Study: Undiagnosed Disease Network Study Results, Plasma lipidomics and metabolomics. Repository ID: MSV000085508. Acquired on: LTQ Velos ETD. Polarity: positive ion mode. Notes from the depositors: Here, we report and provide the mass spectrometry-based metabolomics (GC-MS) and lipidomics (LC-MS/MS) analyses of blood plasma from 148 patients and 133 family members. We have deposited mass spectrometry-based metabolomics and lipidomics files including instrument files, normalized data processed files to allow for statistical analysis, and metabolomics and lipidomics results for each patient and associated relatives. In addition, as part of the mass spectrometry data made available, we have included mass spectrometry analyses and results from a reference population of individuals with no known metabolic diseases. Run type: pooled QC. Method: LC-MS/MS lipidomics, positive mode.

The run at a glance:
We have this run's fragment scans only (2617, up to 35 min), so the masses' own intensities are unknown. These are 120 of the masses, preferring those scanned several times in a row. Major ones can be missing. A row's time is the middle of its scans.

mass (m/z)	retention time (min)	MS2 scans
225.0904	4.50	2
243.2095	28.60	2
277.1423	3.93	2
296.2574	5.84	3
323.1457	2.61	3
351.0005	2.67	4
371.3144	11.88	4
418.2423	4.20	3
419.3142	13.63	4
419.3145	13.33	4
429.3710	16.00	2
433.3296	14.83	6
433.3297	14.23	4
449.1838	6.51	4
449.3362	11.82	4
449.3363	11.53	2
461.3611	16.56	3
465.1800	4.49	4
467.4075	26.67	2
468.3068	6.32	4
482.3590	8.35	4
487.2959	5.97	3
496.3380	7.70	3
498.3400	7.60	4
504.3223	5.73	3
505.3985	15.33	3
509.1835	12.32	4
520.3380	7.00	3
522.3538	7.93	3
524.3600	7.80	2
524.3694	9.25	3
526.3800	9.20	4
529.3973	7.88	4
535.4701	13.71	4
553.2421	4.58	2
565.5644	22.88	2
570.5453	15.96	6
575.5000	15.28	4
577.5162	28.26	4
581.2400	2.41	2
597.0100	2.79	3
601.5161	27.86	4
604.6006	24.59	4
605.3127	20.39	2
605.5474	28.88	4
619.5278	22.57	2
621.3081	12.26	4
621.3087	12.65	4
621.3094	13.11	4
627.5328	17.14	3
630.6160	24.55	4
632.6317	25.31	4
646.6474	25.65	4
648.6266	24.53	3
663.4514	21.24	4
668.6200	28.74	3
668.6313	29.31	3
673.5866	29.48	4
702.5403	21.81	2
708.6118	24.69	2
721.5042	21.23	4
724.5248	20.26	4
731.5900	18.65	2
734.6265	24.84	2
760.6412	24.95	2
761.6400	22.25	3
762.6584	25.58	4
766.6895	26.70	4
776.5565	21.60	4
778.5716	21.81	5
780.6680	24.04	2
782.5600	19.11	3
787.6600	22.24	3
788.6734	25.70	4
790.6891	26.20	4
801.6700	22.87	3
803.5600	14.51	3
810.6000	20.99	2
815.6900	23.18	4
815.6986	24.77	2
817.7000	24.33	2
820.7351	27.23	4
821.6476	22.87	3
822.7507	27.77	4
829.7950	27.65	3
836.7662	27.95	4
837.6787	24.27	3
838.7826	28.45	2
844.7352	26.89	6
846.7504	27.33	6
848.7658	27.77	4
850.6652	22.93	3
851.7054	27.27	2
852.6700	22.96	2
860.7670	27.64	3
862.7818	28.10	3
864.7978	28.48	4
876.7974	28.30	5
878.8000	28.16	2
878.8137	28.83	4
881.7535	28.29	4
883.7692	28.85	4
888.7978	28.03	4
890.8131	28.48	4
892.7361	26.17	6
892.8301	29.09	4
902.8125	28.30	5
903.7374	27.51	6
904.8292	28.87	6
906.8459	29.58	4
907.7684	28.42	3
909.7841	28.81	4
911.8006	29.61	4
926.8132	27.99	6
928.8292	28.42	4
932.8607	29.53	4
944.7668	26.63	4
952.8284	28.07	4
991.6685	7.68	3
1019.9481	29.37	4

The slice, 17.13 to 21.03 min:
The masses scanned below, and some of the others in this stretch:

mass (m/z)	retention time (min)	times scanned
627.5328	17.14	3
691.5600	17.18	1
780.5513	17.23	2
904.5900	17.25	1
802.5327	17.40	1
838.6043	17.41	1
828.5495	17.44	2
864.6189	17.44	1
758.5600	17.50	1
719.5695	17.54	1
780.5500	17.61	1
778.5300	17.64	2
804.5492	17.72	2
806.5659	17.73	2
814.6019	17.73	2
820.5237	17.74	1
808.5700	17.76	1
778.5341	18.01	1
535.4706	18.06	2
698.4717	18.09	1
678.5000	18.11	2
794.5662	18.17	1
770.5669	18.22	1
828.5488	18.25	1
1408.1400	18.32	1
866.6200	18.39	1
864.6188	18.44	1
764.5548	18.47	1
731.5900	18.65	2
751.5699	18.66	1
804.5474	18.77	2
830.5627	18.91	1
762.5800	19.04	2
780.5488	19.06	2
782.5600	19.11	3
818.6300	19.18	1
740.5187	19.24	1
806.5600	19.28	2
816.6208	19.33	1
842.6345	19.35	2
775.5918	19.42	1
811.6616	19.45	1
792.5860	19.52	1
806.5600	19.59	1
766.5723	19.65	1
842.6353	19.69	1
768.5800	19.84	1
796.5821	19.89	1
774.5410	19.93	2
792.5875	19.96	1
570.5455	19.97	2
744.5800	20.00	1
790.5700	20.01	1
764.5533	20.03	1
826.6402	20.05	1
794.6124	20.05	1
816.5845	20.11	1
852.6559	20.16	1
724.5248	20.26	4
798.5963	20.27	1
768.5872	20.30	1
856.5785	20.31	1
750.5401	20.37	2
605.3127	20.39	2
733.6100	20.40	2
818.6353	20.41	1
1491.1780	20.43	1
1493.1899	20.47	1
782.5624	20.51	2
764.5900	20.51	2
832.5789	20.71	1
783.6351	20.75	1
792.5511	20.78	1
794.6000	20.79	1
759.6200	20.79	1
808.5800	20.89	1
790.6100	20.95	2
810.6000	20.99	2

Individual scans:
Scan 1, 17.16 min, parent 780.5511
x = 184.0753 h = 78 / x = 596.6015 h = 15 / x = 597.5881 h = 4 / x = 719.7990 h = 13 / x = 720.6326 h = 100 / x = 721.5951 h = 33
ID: Tentative composition C44H79NO8P+. A better scan would help confirm this. Some main peaks are unassigned, so the spectrum may be mixed.

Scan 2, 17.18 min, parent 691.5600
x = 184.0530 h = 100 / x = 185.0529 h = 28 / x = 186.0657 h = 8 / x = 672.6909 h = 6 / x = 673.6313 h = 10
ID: Likely inorganic or metal-containing ion. A better scan would help confirm this.

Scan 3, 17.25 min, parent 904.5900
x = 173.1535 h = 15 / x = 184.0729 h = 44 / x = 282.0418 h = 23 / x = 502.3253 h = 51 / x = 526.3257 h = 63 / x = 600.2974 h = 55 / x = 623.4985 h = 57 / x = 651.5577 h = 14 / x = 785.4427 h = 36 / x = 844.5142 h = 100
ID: Tentative composition C47H87NO13P+. A better scan would help confirm this.
Peak assignments: m/z 173.1535 C10H21O2+ | m/z 184.0729 C5H15NO4P+ | m/z 623.4985 C34H72O7P+ | m/z 651.5577 C43H73NO3+•

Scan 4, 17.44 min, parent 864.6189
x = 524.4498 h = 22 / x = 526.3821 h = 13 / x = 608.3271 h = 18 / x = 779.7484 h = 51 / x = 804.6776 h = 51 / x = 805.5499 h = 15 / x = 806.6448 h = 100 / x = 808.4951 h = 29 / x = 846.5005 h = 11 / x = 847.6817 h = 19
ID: Tentative composition C46H90NO11S+. A better scan would help confirm this.

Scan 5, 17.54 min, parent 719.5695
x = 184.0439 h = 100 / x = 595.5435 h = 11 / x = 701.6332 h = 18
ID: Tentative composition C39H80N2O7P+. A better scan would help confirm this.

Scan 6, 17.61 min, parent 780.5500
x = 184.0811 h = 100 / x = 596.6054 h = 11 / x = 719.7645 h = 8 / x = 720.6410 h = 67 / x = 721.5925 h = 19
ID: Tentative composition C44H79NO8P+. A better scan would help confirm this.

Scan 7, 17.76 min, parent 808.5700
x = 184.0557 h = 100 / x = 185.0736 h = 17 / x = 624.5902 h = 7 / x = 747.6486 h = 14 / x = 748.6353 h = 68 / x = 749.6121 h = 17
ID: Tentative composition C46H81NO8P+. What was isolated is the M+2 isotope of that ion.

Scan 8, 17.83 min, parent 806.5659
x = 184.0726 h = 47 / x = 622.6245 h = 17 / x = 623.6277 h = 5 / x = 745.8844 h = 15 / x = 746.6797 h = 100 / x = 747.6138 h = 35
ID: Tentative composition C46H81NO8P+. Some main peaks are unassigned, so the spectrum may be mixed.

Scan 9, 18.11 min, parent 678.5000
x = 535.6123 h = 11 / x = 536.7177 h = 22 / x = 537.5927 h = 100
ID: Likely inorganic or metal-containing ion.

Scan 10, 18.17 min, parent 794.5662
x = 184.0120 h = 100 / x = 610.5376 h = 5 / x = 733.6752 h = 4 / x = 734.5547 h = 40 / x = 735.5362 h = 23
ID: Tentative composition C45H81NO8P+. Class: Glycerophospholipids. A better scan would help confirm this.
Peak assignments: m/z 610.5376 C37H72NO5+ loss of C8H9O3P

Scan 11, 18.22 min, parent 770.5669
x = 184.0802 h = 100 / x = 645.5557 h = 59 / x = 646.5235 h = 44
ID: Ion formula C43H81NO8P+; adduct and structure open.

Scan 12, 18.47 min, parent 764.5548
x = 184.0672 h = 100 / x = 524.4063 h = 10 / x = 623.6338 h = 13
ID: Tentative composition C44H79NO7P+. Some main peaks are unassigned, so the spectrum may be mixed.

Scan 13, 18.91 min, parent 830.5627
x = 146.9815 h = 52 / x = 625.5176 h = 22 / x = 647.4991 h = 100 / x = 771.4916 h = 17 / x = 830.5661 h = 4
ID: Ion C46H82NNaO8P+, likely [M+Na]+ of C46H82NO8P; structure open. Class: Glycerophospholipids.
Peak assignments: m/z 146.9815 C2H5NaO4P+ | m/z 625.5176 C41H69O4+ | m/z 771.4916 C43H73NaO8P+ loss of C3H9N | m/z 830.5661 C46H82NNaO8P+ precursor

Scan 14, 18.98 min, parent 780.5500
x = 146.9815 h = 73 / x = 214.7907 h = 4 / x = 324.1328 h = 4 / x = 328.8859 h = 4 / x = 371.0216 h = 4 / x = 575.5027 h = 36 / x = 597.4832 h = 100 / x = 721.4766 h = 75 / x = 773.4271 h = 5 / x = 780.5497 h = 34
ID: Ion C42H80NNaO8P+, likely [M+Na]+ of C42H80NO8P; structure open. Class: Glycerophospholipids.
Peak assignments: m/z 146.9815 C2H5NaO4P+ | m/z 324.1328 C14H24NNaO4P+ | m/z 575.5027 C37H67O4+ | m/z 721.4766 C39H71NaO8P+ loss of C3H9N | m/z 780.5497 C42H80NNaO8P+ precursor

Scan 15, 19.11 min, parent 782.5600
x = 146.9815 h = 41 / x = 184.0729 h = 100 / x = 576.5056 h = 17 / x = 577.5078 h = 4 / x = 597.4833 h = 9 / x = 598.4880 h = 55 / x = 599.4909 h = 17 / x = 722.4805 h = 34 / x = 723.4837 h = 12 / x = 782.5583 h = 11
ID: Tentative composition C42H82NNaO8P+. Class: Glycerophospholipids.
Peak assignments: m/z 146.9815 C2H5NaO4P+ | m/z 782.5583 C42H82NNaO8P+ precursor

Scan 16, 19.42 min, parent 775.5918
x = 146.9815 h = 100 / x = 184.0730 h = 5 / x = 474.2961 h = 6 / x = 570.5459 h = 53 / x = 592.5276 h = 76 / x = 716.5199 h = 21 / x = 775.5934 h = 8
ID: Tentative composition C42H84N2O8P+. A better scan would help confirm this.
Peak assignments: m/z 184.0730 C5H15NO4P+ | m/z 474.2961 C24H45NO6P+ | m/z 592.5276 C37H70NO4+ loss of C5H14NO4P | m/z 716.5199 C39H75NO8P+ loss of C3H9N | m/z 775.5934 C42H84N2O8P+ precursor

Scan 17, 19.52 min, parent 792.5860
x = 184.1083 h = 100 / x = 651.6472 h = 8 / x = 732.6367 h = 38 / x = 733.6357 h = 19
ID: Probably PC O-38:6, C46H82NO7P, as [M+H]+. A better scan would help confirm this.
Peak assignments: m/z 184.1083 C6H19NO3P+

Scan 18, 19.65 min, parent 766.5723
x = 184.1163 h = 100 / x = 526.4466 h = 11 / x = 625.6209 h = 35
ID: Tentative composition C44H81NO7P+. Some main peaks are unassigned, so the spectrum may be mixed.

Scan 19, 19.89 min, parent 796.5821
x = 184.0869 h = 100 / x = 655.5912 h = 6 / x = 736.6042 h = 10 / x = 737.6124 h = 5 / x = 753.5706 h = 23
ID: Tentative composition C45H83NO8P+. A better scan would help confirm this.
Peak assignments: m/z 184.0869 C13H12O+•

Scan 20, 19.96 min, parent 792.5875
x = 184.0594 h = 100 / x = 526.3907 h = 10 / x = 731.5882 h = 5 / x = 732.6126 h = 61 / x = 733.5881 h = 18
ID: Tentative composition C46H83NO7P+. Class: Glycerophospholipids.
Peak assignments: m/z 184.0594 C8H10NO4+ | m/z 733.5881 C45H82O5P+ loss of CHNO2

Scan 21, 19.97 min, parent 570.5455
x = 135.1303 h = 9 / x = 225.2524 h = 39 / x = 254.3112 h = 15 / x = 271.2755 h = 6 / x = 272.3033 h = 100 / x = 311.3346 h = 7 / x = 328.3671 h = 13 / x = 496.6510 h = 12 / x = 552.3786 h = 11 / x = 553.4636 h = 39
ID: Tentative composition C35H72NO4+. A better scan would help confirm this.

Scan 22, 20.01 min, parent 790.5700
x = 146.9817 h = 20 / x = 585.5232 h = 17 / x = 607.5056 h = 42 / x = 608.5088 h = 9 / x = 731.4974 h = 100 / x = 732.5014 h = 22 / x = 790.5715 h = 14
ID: Ion C44H82NNaO7P+, likely [M+Na]+ of C44H82NO7P; structure open. Class: Glycerophospholipids.
Peak assignments: m/z 146.9817 C2H5NaO4P+ | m/z 585.5232 C39H69O3+ | m/z 731.4974 C41H73NaO7P+ loss of C3H9N | m/z 790.5715 C44H82NNaO7P+ precursor

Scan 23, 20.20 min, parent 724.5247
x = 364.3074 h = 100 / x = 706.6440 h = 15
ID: Tentative composition C41H75NO7P+. A better scan would help confirm this.

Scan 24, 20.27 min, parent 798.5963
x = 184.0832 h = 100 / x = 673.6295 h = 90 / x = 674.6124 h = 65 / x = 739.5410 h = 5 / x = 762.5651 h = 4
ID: Tentative composition C45H85NO8P+. A better scan would help confirm this.

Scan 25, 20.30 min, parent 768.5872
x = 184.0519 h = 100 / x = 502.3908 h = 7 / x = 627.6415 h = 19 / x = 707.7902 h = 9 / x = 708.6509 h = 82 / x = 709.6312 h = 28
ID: Tentative composition C44H83NO7P+. Some main peaks are unassigned, so the spectrum may be mixed.

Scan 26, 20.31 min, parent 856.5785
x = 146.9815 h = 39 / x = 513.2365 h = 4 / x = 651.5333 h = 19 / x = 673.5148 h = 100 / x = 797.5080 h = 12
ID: A weak lead: PC 40:6, C48H84NO8P, [M+Na]+.
Peak assignments: m/z 146.9815 C2H5NaO4P+ | m/z 513.2365 C27H39NaO6P+ | m/z 651.5333 C43H71O4+ | m/z 797.5080 C45H75NaO8P+ loss of C3H9N

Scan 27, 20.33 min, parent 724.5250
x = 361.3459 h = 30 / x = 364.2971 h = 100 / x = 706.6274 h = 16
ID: Tentative composition C41H75NO7P+.
Peak assignments: m/z 361.3459 C25H45O+ | m/z 364.2971 C19H43NO3P+

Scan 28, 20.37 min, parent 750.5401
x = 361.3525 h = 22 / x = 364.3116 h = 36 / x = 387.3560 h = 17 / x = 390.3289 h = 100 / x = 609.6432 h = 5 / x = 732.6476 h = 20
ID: Tentative composition C43H77NO7P+. A better scan would help confirm this.

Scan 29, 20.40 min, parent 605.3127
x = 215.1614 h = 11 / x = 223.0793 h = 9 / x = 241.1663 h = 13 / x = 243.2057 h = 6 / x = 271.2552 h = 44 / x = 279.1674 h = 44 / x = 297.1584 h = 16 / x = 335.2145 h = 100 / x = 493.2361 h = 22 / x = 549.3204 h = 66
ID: Ion formula C33H51O6P2+; adduct and structure open. A better scan would help confirm this.

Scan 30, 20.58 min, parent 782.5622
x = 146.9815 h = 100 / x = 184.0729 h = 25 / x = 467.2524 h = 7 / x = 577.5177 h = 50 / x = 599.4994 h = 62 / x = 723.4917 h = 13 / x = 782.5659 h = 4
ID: [M+Na]+ of PC 34:1, C42H82NO8P.
Peak assignments: m/z 146.9815 C2H5NaO4P+ | m/z 467.2524 C23H41NaO6P+ | m/z 577.5177 C37H69O4+ | m/z 723.4917 C39H73NaO8P+ loss of C3H9N | m/z 782.5659 C42H82NNaO8P+ precursor

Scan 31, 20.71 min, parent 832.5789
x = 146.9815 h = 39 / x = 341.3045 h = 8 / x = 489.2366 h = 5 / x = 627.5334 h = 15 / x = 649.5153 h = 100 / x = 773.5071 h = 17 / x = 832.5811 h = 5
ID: A weak lead: PC 38:4, C46H84NO8P, [M+Na]+.
Peak assignments: m/z 146.9815 C2H5NaO4P+ | m/z 341.3045 C21H41O3+ | m/z 489.2366 C25H39NaO6P+ | m/z 627.5334 C41H71O4+ | m/z 773.5071 C43H75NaO8P+ loss of C3H9N | m/z 832.5811 C46H84NNaO8P+ precursor

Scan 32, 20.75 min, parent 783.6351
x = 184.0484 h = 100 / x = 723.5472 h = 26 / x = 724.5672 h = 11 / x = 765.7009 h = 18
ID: Probably SM 40:3;O2, C45H87N2O6P, as [M+H]+. A better scan would help confirm this.

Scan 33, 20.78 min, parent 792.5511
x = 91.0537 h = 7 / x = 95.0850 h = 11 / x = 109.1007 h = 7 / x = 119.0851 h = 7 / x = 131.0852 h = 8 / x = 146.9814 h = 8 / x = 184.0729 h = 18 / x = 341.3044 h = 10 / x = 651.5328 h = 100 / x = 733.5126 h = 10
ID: Ion formula C45H79NO8P+; adduct and structure open. Class: Glycerophospholipids.
Peak assignments: m/z 91.0537 C7H7+ | m/z 95.0850 C7H11+ | m/z 109.1007 C8H13+ | m/z 119.0851 C9H11+ | m/z 131.0852 C10H11+ | m/z 184.0729 C5H15NO4P+ | m/z 341.3044 C21H41O3+ | m/z 651.5328 C43H71O4+ loss of C2H8NO4P | m/z 733.5126 C43H74O7P+ loss of C2H5NO

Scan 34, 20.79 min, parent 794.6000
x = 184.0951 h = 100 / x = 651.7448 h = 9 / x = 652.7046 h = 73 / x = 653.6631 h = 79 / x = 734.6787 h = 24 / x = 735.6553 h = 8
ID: Ion formula C46H85NO7P+; adduct and structure open. A better scan would help confirm this. Some main peaks are unassigned, so the spectrum may be mixed.

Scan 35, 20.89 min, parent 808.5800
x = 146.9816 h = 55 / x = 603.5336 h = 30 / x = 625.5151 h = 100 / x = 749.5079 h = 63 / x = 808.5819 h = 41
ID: Tentative composition C44H84NNaO8P+. Class: Glycerophospholipids.
Peak assignments: m/z 146.9816 C2H5NaO4P+ | m/z 603.5336 C39H71O4+ | m/z 749.5079 C41H75NaO8P+ loss of C3H9N | m/z 808.5819 C44H84NNaO8P+ precursor

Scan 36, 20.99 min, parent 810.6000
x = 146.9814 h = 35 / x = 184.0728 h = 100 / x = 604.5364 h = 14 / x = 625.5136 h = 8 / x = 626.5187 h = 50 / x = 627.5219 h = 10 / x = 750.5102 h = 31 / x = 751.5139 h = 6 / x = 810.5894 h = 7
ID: Ion C46H85NO8P+, likely [M+H]+ of C46H84NO8P; structure open. Class: Glycerophospholipids.
Peak assignments: m/z 184.0728 C5H15NO4P+ | m/z 625.5136 C34H74O7P+ loss of C12H11NO | m/z 810.5894 C46H85NO8P+ precursor

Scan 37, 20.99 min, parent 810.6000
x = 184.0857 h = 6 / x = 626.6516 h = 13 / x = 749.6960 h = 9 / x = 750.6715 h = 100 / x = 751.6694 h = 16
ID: Tentative composition C46H85NO8P+. Some main peaks are unassigned, so the spectrum may be mixed.

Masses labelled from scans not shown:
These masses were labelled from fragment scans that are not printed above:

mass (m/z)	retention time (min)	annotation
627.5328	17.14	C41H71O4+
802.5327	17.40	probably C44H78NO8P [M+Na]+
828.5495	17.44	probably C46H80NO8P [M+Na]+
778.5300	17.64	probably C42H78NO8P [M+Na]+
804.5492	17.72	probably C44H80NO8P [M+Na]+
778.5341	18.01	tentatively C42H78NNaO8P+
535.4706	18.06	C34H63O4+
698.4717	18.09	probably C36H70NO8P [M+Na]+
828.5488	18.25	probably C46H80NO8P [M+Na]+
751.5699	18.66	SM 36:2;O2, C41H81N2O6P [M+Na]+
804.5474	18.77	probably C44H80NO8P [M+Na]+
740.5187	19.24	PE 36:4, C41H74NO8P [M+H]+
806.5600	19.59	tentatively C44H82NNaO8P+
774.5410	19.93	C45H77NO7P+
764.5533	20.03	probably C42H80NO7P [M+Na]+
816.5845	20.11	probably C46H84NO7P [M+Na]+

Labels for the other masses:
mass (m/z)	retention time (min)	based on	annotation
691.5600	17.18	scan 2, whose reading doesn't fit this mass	unknown
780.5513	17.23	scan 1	tentatively C44H79NO8P+ (the spectrum may be mixed)
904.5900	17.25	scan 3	tentatively C47H87NO13P+
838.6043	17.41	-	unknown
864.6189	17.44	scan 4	tentatively C46H90NO11S+
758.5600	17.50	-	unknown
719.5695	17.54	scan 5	tentatively C39H80N2O7P+
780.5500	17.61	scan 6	tentatively C44H79NO8P+
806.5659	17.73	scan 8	tentatively C46H81NO8P+ (the spectrum may be mixed)
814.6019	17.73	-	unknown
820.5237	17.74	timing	probably [M+K]+ of the molecule that gives 804.5492 (C44H80NO8P)
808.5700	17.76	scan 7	perhaps an isotope peak of C46H81NO8P+
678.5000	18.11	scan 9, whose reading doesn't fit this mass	unknown
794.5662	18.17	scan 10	tentatively C45H81NO8P+
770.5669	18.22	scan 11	probably C43H81NO8P+
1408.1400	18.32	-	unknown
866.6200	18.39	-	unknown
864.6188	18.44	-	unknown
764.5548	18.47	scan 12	tentatively C44H79NO7P+ (the spectrum may be mixed)
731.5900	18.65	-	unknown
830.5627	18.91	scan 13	probably C46H82NO8P [M+Na]+
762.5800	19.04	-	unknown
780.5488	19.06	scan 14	probably C42H80NO8P [M+Na]+
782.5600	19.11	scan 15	tentatively C42H82NNaO8P+
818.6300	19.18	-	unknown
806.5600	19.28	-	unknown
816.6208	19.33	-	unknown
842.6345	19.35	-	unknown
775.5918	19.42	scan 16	tentatively C42H84N2O8P+
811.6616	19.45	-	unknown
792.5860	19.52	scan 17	likely PC O-38:6, C46H82NO7P [M+H]+
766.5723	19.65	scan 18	tentatively C44H81NO7P+ (the spectrum may be mixed)
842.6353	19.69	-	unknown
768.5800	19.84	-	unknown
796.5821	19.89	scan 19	tentatively C45H83NO8P+
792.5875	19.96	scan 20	tentatively C46H83NO7P+
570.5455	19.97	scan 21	tentatively C35H72NO4+
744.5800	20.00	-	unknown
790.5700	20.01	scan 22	probably C44H82NO7P [M+Na]+
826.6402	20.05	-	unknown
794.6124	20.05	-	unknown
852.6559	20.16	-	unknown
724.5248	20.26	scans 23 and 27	tentatively C41H75NO7P+
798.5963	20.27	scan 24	tentatively C45H85NO8P+
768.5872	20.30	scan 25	tentatively C44H83NO7P+ (the spectrum may be mixed)
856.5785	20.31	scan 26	tentatively PC 40:6, C48H84NO8P [M+Na]+
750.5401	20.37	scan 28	tentatively C43H77NO7P+
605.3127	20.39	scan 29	probably C33H51O6P2+
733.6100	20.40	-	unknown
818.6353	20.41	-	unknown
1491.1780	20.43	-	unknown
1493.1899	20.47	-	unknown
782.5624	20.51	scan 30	PC 34:1, C42H82NO8P [M+Na]+
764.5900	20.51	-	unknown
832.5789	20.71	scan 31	tentatively PC 38:4, C46H84NO8P [M+Na]+
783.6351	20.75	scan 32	likely SM 40:3;O2, C45H87N2O6P [M+H]+
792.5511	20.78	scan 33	C45H79NO8P+
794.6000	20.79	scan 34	probably C46H85NO7P+ (the spectrum may be mixed)
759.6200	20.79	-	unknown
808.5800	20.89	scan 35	tentatively C44H84NNaO8P+
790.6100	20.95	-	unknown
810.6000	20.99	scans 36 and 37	probably C46H84NO8P [M+H]+

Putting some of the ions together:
- At 17.72 min, 2 masses probably come from one molecule, C44H80NO8P: 804.5492 [M+Na]+ and 820.5237 [M+K]+.